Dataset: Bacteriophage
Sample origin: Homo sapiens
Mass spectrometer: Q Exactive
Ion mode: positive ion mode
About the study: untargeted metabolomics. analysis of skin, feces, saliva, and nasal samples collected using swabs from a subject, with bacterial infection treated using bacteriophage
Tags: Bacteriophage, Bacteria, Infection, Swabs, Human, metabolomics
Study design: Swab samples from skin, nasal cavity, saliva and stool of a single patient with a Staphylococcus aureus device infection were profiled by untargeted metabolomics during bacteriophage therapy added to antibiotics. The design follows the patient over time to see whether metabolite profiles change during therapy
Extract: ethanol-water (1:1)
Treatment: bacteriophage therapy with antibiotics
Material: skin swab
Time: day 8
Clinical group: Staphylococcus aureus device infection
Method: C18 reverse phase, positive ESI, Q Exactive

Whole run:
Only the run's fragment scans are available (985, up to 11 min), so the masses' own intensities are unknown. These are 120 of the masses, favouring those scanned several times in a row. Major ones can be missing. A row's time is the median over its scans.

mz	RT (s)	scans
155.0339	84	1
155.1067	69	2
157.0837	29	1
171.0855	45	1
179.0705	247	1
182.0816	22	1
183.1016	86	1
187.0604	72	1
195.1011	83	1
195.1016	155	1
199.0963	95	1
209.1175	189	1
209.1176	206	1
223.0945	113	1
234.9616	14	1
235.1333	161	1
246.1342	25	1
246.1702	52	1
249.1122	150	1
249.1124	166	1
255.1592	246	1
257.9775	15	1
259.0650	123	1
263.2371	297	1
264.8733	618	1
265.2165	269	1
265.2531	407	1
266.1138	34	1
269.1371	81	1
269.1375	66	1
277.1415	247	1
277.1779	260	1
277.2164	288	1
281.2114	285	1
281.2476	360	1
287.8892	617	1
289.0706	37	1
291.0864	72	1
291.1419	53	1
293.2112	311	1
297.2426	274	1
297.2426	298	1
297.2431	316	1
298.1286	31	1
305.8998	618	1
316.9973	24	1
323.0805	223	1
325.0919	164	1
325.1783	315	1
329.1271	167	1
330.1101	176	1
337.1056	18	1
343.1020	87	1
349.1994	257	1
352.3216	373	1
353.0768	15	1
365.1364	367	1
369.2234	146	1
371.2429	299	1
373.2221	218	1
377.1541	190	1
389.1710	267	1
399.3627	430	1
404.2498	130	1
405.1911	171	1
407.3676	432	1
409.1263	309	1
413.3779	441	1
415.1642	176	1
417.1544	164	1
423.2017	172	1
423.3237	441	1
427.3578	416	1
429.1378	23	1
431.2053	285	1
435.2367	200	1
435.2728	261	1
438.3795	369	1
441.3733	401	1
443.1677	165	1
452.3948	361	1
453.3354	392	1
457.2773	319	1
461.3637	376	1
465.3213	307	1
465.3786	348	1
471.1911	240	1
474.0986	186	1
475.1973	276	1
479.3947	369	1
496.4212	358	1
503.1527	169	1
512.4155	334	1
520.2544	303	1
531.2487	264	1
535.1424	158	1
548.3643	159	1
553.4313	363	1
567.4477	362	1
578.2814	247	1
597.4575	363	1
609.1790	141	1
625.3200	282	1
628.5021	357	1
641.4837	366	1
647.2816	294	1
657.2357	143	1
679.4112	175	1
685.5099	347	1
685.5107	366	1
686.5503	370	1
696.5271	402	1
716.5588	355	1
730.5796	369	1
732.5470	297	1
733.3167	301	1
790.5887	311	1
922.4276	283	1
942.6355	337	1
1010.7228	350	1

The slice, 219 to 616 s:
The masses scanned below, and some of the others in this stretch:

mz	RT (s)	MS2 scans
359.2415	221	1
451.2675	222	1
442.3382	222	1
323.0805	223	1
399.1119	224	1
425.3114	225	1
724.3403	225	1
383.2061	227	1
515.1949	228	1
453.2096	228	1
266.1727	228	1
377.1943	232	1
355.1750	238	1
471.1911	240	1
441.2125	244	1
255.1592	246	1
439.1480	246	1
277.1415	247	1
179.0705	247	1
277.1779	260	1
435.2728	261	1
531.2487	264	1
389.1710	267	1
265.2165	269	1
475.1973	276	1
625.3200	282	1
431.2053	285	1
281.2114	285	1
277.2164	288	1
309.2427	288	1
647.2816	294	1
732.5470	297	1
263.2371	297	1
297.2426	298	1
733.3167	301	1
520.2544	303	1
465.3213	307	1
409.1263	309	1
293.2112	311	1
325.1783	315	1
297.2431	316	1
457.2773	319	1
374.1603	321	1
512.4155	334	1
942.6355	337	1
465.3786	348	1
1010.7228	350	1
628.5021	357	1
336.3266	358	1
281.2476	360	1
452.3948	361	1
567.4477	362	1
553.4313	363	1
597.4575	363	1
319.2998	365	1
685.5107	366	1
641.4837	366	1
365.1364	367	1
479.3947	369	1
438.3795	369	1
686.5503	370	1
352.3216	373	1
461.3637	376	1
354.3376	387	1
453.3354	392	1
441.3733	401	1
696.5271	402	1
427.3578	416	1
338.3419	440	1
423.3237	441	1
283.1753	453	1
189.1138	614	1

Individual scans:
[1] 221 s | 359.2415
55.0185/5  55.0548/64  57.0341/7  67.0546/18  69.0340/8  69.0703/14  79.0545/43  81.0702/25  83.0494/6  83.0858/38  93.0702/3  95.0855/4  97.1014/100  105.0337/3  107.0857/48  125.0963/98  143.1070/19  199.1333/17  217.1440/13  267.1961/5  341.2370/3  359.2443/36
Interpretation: Fragments with one fitting formula: 143.1070 C8H15O2+, 125.0963 C8H13O+, 107.0857 C8H11+, 97.1014 C7H13+, 83.0858 C6H11+, 83.0494 C5H7O+, 81.0702 C6H9+, 79.0545 C6H7+, 69.0703 C5H9+, 69.0340 C4H5O+, 67.0546 C5H7+, 57.0341 C3H5O+, 55.0548 C4H7+. Formula: undetermined. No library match.

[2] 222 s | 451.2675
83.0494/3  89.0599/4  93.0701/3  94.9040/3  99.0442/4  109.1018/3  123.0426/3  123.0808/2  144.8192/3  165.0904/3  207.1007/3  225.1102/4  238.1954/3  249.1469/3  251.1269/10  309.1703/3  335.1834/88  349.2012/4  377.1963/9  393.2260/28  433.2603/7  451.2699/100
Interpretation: Ion formula probably C23H40NaO7+. A better scan would help confirm this. (p = 0.78).
Annotated peaks:
- m/z 89.0599 C4H9O2+
- m/z 99.0442 C5H7O2+
- m/z 225.1102 C10H18NaO4+
- m/z 335.1834 C17H28NaO5+
- m/z 349.2012 C20H29O5+
- m/z 393.2260 C20H34NaO6+ (loss of C3H6O)
- m/z 451.2699 C23H40NaO7+ (precursor)

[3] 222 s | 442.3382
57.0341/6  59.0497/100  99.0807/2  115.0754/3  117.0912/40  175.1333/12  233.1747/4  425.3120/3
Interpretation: [M+NH4]+ of C21H44O8, probably PPG (7), CC(O)COC(C)COC(C)COC(C)COC(C)COC(C)COC(C)CO. (p = 0.86). Class: Organooxygen compounds.
Annotated peaks:
- m/z 57.0341 C3H5O+
- m/z 59.0497 C3H7O+
- m/z 117.0912 C6H13O2+
- m/z 175.1333 C9H19O3+
Ranked candidates for C21H44O8 [M+NH4]+:
- PPG (7), CC(O)COC(C)COC(C)COC(C)COC(C)COC(C)COC(C)CO, p=0.86
- CC(O)COCC(C)OCC(C)OCC(C)OCC(C)OCC(C)OCC(C)O, p=0.03
- something else, p=0.11

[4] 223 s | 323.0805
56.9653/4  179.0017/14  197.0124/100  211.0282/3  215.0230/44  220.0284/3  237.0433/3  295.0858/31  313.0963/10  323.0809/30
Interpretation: Reads as metal adduct ion. (p = 0.71)

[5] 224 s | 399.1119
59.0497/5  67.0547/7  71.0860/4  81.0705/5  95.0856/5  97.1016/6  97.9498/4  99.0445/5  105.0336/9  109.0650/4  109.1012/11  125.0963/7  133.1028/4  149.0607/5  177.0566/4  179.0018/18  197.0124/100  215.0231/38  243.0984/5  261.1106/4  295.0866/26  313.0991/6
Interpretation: Fragments with one fitting formula: 125.0963 C8H13O+, 109.1012 C8H13+, 99.0445 C5H7O2+, 97.1016 C7H13+, 67.0547 C5H7+, 59.0497 C3H7O+. Formula: undetermined. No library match.

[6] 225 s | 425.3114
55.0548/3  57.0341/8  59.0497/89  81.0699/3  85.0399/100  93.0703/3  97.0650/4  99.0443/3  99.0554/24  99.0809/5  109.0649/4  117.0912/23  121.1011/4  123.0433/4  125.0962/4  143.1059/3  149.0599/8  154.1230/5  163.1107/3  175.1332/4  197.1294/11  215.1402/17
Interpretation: Comes out with scan 3, and together they fit one molecule, C21H44O8, as [M+NH4]+ there and [M+H]+ here. [M+H]+ of C21H44O8, probably PPG (7), CC(O)COC(C)COC(C)COC(C)COC(C)COC(C)COC(C)CO. Some main peaks are unassigned, so the spectrum may be mixed.

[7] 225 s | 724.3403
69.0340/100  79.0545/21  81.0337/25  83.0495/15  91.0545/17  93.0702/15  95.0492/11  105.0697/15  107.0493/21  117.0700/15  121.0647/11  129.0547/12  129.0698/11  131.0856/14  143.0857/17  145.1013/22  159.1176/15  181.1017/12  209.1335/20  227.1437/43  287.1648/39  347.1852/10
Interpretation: Ion formula probably C32H54NO17+. (p = 0.56).
Annotated peaks:
- m/z 69.0340 C4H5O+
- m/z 79.0545 C6H7+
- m/z 81.0337 C5H5O+
- m/z 83.0495 C5H7O+
- m/z 91.0545 C7H7+
- m/z 93.0702 C7H9+
- m/z 95.0492 C6H7O+
- m/z 105.0697 C8H9+
- m/z 107.0493 C7H7O+
- m/z 117.0700 C9H9+
- m/z 121.0647 C8H9O+
- m/z 129.0547 C6H9O3+
- m/z 129.0698 C10H9+
- m/z 131.0856 C10H11+
- m/z 143.0857 C11H11+
- m/z 145.1013 C11H13+
- m/z 159.1176 C12H15+
- m/z 181.1017 C14H13+
- m/z 209.1335 C16H17+
- m/z 227.1437 C16H19O+
- m/z 287.1648 C18H23O3+
- m/z 347.1852 C20H27O5+

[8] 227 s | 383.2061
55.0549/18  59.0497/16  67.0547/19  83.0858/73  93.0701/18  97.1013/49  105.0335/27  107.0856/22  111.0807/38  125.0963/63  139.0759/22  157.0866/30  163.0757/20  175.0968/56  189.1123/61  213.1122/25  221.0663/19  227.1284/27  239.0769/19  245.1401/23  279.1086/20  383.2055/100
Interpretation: Ion formula probably C18H32NaO7+. This ion alone may not settle the call. (p = 0.65).
Annotated peaks:
- m/z 55.0549 C4H7+
- m/z 59.0497 C3H7O+
- m/z 67.0547 C5H7+
- m/z 83.0858 C6H11+
- m/z 93.0701 C7H9+
- m/z 97.1013 C7H13+
- m/z 105.0335 C7H5O+
- m/z 107.0856 C8H11+
- m/z 111.0807 C7H11O+
- m/z 125.0963 C8H13O+
- m/z 139.0759 C8H11O2+
- m/z 157.0866 C8H13O3+
- m/z 163.0757 C10H11O2+
- m/z 175.0968 C8H15O4+
- m/z 189.1123 C9H17O4+
- m/z 213.1122 C11H17O4+
- m/z 221.0663 C8H13O7+
- m/z 227.1284 C12H19O4+
- m/z 383.2055 C18H32NaO7+ (precursor)

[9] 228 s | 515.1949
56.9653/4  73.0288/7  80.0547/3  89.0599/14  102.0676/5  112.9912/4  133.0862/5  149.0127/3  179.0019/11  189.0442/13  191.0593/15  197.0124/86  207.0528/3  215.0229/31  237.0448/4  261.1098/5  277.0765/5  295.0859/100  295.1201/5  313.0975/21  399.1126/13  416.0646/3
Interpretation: Fragments with one fitting formula: 133.0862 C6H13O3+, 89.0599 C4H9O2+, 73.0288 C3H5O2+. Formula: undetermined. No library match.

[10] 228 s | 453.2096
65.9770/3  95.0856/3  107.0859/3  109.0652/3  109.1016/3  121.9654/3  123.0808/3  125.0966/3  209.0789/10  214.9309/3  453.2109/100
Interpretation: Ion formula probably C21H34NaO9+. (p = 0.71).
Annotated peaks:
- m/z 95.0856 C7H11+
- m/z 107.0859 C8H11+
- m/z 109.0652 C7H9O+
- m/z 109.1016 C8H13+
- m/z 123.0808 C8H11O+
- m/z 125.0966 C8H13O+
- m/z 209.0789 C9H14NaO4+
- m/z 453.2109 C21H34NaO9+ (precursor)

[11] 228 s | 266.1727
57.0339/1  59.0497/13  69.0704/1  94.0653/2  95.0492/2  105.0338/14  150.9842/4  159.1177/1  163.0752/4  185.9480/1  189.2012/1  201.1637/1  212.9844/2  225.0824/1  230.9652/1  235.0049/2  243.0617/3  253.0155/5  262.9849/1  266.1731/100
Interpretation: Fragments with one fitting formula: 69.0704 C5H9+, 59.0497 C3H7O+, 57.0339 C3H5O+. Formula: undetermined. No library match.

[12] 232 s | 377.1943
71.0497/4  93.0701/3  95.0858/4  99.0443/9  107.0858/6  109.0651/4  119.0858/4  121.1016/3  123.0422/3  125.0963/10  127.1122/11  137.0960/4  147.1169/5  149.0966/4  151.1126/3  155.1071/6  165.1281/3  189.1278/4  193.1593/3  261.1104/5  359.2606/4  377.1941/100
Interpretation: The ion is C19H30NaO6+. This ion alone may not settle the call. (p = 0.92).
Annotated peaks:
- m/z 71.0497 C4H7O+
- m/z 93.0701 C7H9+
- m/z 95.0858 C7H11+
- m/z 99.0443 C5H7O2+
- m/z 107.0858 C8H11+
- m/z 109.0651 C7H9O+
- m/z 119.0858 C9H11+
- m/z 121.1016 C9H13+
- m/z 123.0422 C5H8NaO2+
- m/z 125.0963 C8H13O+
- m/z 127.1122 C8H15O+
- m/z 137.0960 C9H13O+
- m/z 147.1169 C11H15+
- m/z 149.0966 C10H13O+
- m/z 151.1126 C10H15O+
- m/z 155.1071 C9H15O2+
- m/z 165.1281 C11H17O+
- m/z 189.1278 C13H17O+
- m/z 193.1593 C13H21O+
- m/z 261.1104 C13H18NaO4+
- m/z 377.1941 C19H30NaO6+ (precursor)

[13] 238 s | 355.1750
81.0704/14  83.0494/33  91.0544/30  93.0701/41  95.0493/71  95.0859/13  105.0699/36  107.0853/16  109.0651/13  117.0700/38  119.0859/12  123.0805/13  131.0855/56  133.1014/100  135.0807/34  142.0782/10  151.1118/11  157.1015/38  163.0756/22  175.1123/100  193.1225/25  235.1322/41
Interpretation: C18H27O7+; most likely C18H26O7 as [M+H]+. No structure assigned. (p = 0.94).
Annotated peaks:
- m/z 81.0704 C6H9+
- m/z 83.0494 C5H7O+
- m/z 91.0544 C7H7+
- m/z 93.0701 C7H9+
- m/z 95.0493 C6H7O+
- m/z 95.0859 C7H11+
- m/z 105.0699 C8H9+
- m/z 107.0853 C8H11+
- m/z 109.0651 C7H9O+
- m/z 117.0700 C9H9+
- m/z 119.0859 C9H11+
- m/z 123.0805 C8H11O+
- m/z 131.0855 C10H11+
- m/z 133.1014 C10H13+
- m/z 135.0807 C9H11O+
- m/z 142.0782 C11H10+•
- m/z 151.1118 C10H15O+
- m/z 157.1015 C12H13+
- m/z 163.0756 C10H11O2+
- m/z 175.1123 C12H15O+
- m/z 193.1225 C12H17O2+

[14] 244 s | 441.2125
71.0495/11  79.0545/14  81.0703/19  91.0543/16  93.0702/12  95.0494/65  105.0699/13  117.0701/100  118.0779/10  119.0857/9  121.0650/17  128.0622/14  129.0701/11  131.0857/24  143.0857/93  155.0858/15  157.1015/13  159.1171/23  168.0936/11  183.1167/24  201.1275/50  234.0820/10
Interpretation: C22H33O9+; most likely C22H32O9 as [M+H]+. No structure assigned. (p = 0.86).
Annotated peaks:
- m/z 71.0495 C4H7O+
- m/z 79.0545 C6H7+
- m/z 81.0703 C6H9+
- m/z 91.0543 C7H7+
- m/z 93.0702 C7H9+
- m/z 95.0494 C6H7O+
- m/z 105.0699 C8H9+
- m/z 117.0701 C9H9+
- m/z 118.0779 C9H10+•
- m/z 119.0857 C9H11+
- m/z 121.0650 C8H9O+
- m/z 128.0622 C10H8+•
- m/z 129.0701 C10H9+
- m/z 131.0857 C10H11+
- m/z 143.0857 C11H11+
- m/z 155.0858 C12H11+
- m/z 157.1015 C12H13+
- m/z 159.1171 C12H15+
- m/z 168.0936 C13H12+•
- m/z 183.1167 C14H15+
- m/z 201.1275 C14H17O+

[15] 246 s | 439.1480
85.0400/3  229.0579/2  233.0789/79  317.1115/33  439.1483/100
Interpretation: C21H24N2NaO7+; most likely C21H24N2O7 as [M+Na]+. No structure assigned. (p = 0.96). Class: Benzene and substituted derivatives.
Annotated peaks:
- m/z 233.0789 C11H14NaO4+
- m/z 317.1115 C14H18N2NaO5+
- m/z 439.1483 C21H24N2NaO7+ (precursor)

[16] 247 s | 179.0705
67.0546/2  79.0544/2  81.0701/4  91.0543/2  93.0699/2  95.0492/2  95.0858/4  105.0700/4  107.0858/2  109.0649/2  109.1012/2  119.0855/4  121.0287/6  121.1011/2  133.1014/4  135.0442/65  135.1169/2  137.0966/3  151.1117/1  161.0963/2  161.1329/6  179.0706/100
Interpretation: The ion is C10H11O3+. (p = 0.99).
Annotated peaks:
- m/z 81.0701 C6H9+ (loss of C4H2O3)
- m/z 95.0858 C7H11+ (loss of C3O3)
- m/z 105.0700 C8H9+ (loss of C2H2O3)
- m/z 121.0287 C7H5O2+ (loss of C3H6O)
- m/z 135.0442 C8H7O2+ (loss of C2H4O)
- m/z 179.0706 C10H11O3+ (precursor)

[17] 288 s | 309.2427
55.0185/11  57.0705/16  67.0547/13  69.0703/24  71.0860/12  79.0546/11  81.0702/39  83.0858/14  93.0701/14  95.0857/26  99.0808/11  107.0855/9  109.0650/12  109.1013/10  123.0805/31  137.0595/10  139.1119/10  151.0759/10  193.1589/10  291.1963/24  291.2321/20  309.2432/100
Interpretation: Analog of FA 18:3;O; mass difference +14.0157, +CH2. Ion C19H33O3+, neutral C19H32O3. Treat the relationship as a lead only.
Annotated peaks:
- m/z 57.0705 C4H9+
- m/z 67.0547 C5H7+
- m/z 69.0703 C5H9+
- m/z 71.0860 C5H11+
- m/z 79.0546 C6H7+
- m/z 81.0702 C6H9+
- m/z 83.0858 C6H11+
- m/z 93.0701 C7H9+
- m/z 95.0857 C7H11+
- m/z 99.0808 C6H11O+
- m/z 107.0855 C8H11+
- m/z 109.0650 C7H9O+
- m/z 109.1013 C8H13+
- m/z 123.0805 C8H11O+
- m/z 139.1119 C9H15O+
- m/z 193.1589 C13H21O+
- m/z 291.2321 C19H31O2+ (loss of H2O)
- m/z 309.2432 C19H33O3+ (precursor)

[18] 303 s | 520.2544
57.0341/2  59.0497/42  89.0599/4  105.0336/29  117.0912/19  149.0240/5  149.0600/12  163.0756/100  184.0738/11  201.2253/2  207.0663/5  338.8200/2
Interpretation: C27H38NO9+; most likely C27H34O9 as [M+NH4]+. No structure assigned. (p = 0.94). Class: Benzene and substituted derivatives.
Annotated peaks:
- m/z 59.0497 C3H7O+
- m/z 105.0336 C7H5O+
- m/z 117.0912 C6H13O2+
- m/z 149.0240 C8H5O3+
- m/z 149.0600 C9H9O2+
- m/z 163.0756 C10H11O2+
- m/z 207.0663 C11H11O4+

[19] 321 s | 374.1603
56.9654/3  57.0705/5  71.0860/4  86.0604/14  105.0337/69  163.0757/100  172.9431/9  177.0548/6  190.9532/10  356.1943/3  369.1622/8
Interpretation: C20H24NO6+; most likely C20H20O6 as [M+NH4]+. No structure assigned. (p = 0.93). Class: Benzene and substituted derivatives.
Annotated peaks:
- m/z 57.0705 C4H9+
- m/z 71.0860 C5H11+
- m/z 105.0337 C7H5O+
- m/z 163.0757 C10H11O2+
- m/z 177.0548 C10H9O3+

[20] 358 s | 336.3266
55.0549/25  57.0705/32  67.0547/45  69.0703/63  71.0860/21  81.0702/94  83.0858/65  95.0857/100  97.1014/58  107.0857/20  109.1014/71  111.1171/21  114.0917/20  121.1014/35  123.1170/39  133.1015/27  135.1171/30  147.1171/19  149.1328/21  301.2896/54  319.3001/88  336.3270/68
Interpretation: C22H42NO+; most likely C22H41NO as [M+H]+. No structure assigned. (p = 0.94).
Annotated peaks:
- m/z 55.0549 C4H7+
- m/z 57.0705 C4H9+
- m/z 67.0547 C5H7+
- m/z 69.0703 C5H9+
- m/z 71.0860 C5H11+
- m/z 81.0702 C6H9+
- m/z 83.0858 C6H11+
- m/z 95.0857 C7H11+
- m/z 97.1014 C7H13+
- m/z 107.0857 C8H11+
- m/z 109.1014 C8H13+
- m/z 111.1171 C8H15+
- m/z 114.0917 C6H12NO+
- m/z 121.1014 C9H13+
- m/z 123.1170 C9H15+
- m/z 133.1015 C10H13+
- m/z 135.1171 C10H15+
- m/z 147.1171 C11H15+
- m/z 149.1328 C11H17+
- m/z 301.2896 C22H37+ (loss of H2O + NH3)
- m/z 319.3001 C22H39O+ (loss of NH3)
- m/z 336.3270 C22H42NO+ (precursor)

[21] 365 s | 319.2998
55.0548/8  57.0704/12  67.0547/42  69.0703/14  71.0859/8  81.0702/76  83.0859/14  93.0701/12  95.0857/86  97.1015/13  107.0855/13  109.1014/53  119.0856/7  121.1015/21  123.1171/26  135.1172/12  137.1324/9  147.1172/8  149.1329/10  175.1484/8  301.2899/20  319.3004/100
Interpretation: C22H39O+; most likely C22H40O2 as [M+H-H2O]+. No structure assigned. (p = 0.84). Class: Fatty Acyls.
Annotated peaks:
- m/z 55.0548 C4H7+
- m/z 57.0704 C4H9+
- m/z 67.0547 C5H7+
- m/z 69.0703 C5H9+
- m/z 71.0859 C5H11+
- m/z 81.0702 C6H9+
- m/z 83.0859 C6H11+
- m/z 93.0701 C7H9+
- m/z 95.0857 C7H11+
- m/z 97.1015 C7H13+
- m/z 107.0855 C8H11+
- m/z 109.1014 C8H13+
- m/z 119.0856 C9H11+
- m/z 121.1015 C9H13+
- m/z 123.1171 C9H15+
- m/z 135.1172 C10H15+
- m/z 137.1324 C10H17+
- m/z 147.1172 C11H15+
- m/z 149.1329 C11H17+
- m/z 175.1484 C13H19+
- m/z 301.2899 C22H37+ (loss of H2O)
- m/z 319.3004 C22H39O+ (precursor)

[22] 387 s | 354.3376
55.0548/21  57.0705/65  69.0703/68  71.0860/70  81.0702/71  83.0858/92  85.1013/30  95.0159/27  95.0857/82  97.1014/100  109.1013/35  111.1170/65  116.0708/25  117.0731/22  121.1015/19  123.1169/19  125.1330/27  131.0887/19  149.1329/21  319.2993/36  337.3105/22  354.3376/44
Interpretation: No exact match. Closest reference: FA 22:1 amide ([M+H]+ 338.3417), shifted by +15.9949 (+O). Likely C22H43NO2, observed as [M+H]+. Treat the relationship as a lead only.
Annotated peaks:
- m/z 55.0548 C4H7+
- m/z 57.0705 C4H9+
- m/z 69.0703 C5H9+
- m/z 71.0860 C5H11+
- m/z 81.0702 C6H9+
- m/z 83.0858 C6H11+
- m/z 85.1013 C6H13+
- m/z 95.0857 C7H11+
- m/z 97.1014 C7H13+
- m/z 109.1013 C8H13+
- m/z 111.1170 C8H15+
- m/z 116.0708 C5H10NO2+
- m/z 121.1015 C9H13+
- m/z 123.1169 C9H15+
- m/z 125.1330 C9H17+
- m/z 149.1329 C11H17+
- m/z 319.2993 C22H39O+ (loss of H2O + NH3)
- m/z 337.3105 C22H41O2+ (loss of NH3)
- m/z 354.3376 C22H44NO2+ (precursor)

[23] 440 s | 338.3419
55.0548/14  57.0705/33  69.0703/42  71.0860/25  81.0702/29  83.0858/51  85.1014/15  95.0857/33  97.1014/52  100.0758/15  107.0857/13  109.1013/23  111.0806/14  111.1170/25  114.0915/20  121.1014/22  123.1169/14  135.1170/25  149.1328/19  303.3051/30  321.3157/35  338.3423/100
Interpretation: Lipid FA 22:1 amide (C22H43NO, [M+H]+), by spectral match. Double-bond position and branching are not determined. (fatty acid amide).
Annotated peaks:
- m/z 55.0548 C4H7+
- m/z 57.0705 C4H9+
- m/z 69.0703 C5H9+
- m/z 71.0860 C5H11+
- m/z 81.0702 C6H9+
- m/z 83.0858 C6H11+
- m/z 85.1014 C6H13+
- m/z 95.0857 C7H11+
- m/z 97.1014 C7H13+
- m/z 100.0758 C5H10NO+
- m/z 107.0857 C8H11+
- m/z 109.1013 C8H13+
- m/z 111.0806 C7H11O+
- m/z 111.1170 C8H15+
- m/z 114.0915 C6H12NO+
- m/z 121.1014 C9H13+
- m/z 123.1169 C9H15+
- m/z 135.1170 C10H15+
- m/z 149.1328 C11H17+
- m/z 303.3051 C22H39+ (loss of H2O + NH3)
- m/z 321.3157 C22H41O+ (loss of NH3)
- m/z 338.3423 C22H44NO+ (precursor)

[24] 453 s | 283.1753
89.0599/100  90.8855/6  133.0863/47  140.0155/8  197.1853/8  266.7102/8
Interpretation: [M+H]+ of C12H26O7; best candidate, uncertain: Hexaethylene glycol, OCCOCCOCCOCCOCCOCCO. (p = 0.64). Class: Organooxygen compounds.
Annotated peaks:
- m/z 89.0599 C4H9O2+
- m/z 133.0863 C6H13O3+
Ranked candidates for C12H26O7 [M+H]+:
- Hexaethylene glycol, OCCOCCOCCOCCOCCOCCO, p=0.64
- something else, p=0.36

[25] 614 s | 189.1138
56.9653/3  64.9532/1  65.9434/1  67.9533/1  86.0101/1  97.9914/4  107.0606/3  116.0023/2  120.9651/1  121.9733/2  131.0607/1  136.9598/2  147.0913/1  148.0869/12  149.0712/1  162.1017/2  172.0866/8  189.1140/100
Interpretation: The ion is C10H13N4+. May be an in-source fragment. (p = 0.98).
Annotated peaks:
- m/z 107.0606 C6H7N2+ (loss of C4H6N2)
- m/z 131.0607 C8H7N2+ (loss of C2H6N2)
- m/z 147.0913 C9H11N2+ (loss of CH2N2)
- m/z 148.0869 C8H10N3+ (loss of C2H3N)
- m/z 172.0866 C10H10N3+ (loss of NH3)
- m/z 189.1140 C10H13N4+ (precursor)

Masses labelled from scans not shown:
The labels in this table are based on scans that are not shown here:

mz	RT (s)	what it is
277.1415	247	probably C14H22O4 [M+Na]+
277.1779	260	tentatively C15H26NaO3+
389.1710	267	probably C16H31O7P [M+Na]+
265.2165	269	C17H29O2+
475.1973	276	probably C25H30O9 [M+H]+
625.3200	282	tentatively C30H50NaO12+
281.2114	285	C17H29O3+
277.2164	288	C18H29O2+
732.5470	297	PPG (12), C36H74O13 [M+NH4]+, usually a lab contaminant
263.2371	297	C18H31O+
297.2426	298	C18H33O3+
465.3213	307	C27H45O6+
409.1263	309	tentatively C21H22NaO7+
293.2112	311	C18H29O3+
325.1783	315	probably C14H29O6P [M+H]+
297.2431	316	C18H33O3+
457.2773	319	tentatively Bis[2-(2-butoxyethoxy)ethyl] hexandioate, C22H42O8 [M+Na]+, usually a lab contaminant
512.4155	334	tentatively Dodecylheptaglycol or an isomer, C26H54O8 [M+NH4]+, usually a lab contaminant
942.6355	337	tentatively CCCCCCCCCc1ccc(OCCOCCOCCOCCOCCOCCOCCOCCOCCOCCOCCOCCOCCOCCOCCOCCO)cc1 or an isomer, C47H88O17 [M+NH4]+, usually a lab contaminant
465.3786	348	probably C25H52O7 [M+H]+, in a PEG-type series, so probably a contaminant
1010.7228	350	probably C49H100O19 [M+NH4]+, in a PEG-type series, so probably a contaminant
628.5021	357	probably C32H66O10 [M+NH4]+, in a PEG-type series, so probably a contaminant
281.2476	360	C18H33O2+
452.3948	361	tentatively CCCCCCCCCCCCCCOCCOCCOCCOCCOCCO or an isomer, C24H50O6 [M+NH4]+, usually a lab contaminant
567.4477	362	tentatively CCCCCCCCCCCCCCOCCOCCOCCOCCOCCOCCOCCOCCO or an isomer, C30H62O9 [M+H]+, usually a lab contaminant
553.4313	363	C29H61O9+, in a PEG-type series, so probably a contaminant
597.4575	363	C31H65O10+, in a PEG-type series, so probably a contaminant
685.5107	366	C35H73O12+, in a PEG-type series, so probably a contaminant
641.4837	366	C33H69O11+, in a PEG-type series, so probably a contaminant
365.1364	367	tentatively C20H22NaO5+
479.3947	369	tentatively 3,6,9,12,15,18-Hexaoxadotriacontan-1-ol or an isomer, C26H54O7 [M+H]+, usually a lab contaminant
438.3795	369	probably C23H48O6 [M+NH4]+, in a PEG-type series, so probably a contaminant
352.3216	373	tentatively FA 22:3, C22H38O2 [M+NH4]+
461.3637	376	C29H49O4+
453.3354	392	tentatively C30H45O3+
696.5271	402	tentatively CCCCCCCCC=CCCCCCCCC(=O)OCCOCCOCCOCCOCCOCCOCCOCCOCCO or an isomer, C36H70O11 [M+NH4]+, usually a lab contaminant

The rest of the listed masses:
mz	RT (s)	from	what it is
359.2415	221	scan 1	unknown
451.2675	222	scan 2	tentatively C23H40NaO7+
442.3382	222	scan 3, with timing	probably [M+NH4]+ of the molecule that gives 425.3114 (likely PPG (7)), usually a lab contaminant
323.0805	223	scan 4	probably a metal adduct ion
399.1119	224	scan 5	unknown
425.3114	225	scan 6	likely PPG (7), C21H44O8 [M+H]+ (the spectrum may be mixed), usually a lab contaminant
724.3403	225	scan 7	tentatively C32H54NO17+
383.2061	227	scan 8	tentatively C18H32NaO7+
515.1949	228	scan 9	unknown
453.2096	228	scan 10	tentatively C21H34NaO9+
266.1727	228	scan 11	unknown
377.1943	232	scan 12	probably C19H30NaO6+
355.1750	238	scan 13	probably C18H26O7 [M+H]+
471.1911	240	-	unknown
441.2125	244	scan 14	probably C22H32O9 [M+H]+
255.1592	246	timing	probably [M+H]+ of the molecule that gives 277.1415 (C14H22O4)
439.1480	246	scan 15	probably C21H24N2O7 [M+Na]+
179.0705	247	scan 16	C10H11O3+
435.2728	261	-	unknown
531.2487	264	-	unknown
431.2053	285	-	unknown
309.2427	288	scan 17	C19H33O3+
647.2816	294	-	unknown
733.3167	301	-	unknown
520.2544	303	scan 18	probably C27H34O9 [M+NH4]+
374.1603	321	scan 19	probably C20H20O6 [M+NH4]+
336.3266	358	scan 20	probably C22H41NO [M+H]+
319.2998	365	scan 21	probably C22H40O2 [M+H-H2O]+
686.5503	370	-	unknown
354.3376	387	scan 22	probably C22H43NO2 [M+H]+
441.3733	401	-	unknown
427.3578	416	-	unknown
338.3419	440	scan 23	putatively FA 22:1 amide, C22H43NO [M+H]+, usually a lab contaminant
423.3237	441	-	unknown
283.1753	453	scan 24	tentatively Hexaethylene glycol, C12H26O7 [M+H]+, usually a lab contaminant
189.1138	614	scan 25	C10H13N4+

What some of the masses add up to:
- At 225 s, 2 masses probably come from one molecule, likely PPG (7) (C21H44O8), usually a lab contaminant: 425.3114 [M+H]+ and 442.3382 [M+NH4]+.
- At 247 s, 2 masses probably come from one molecule, C14H22O4: 277.1415 [M+Na]+ and 255.1592 [M+H]+.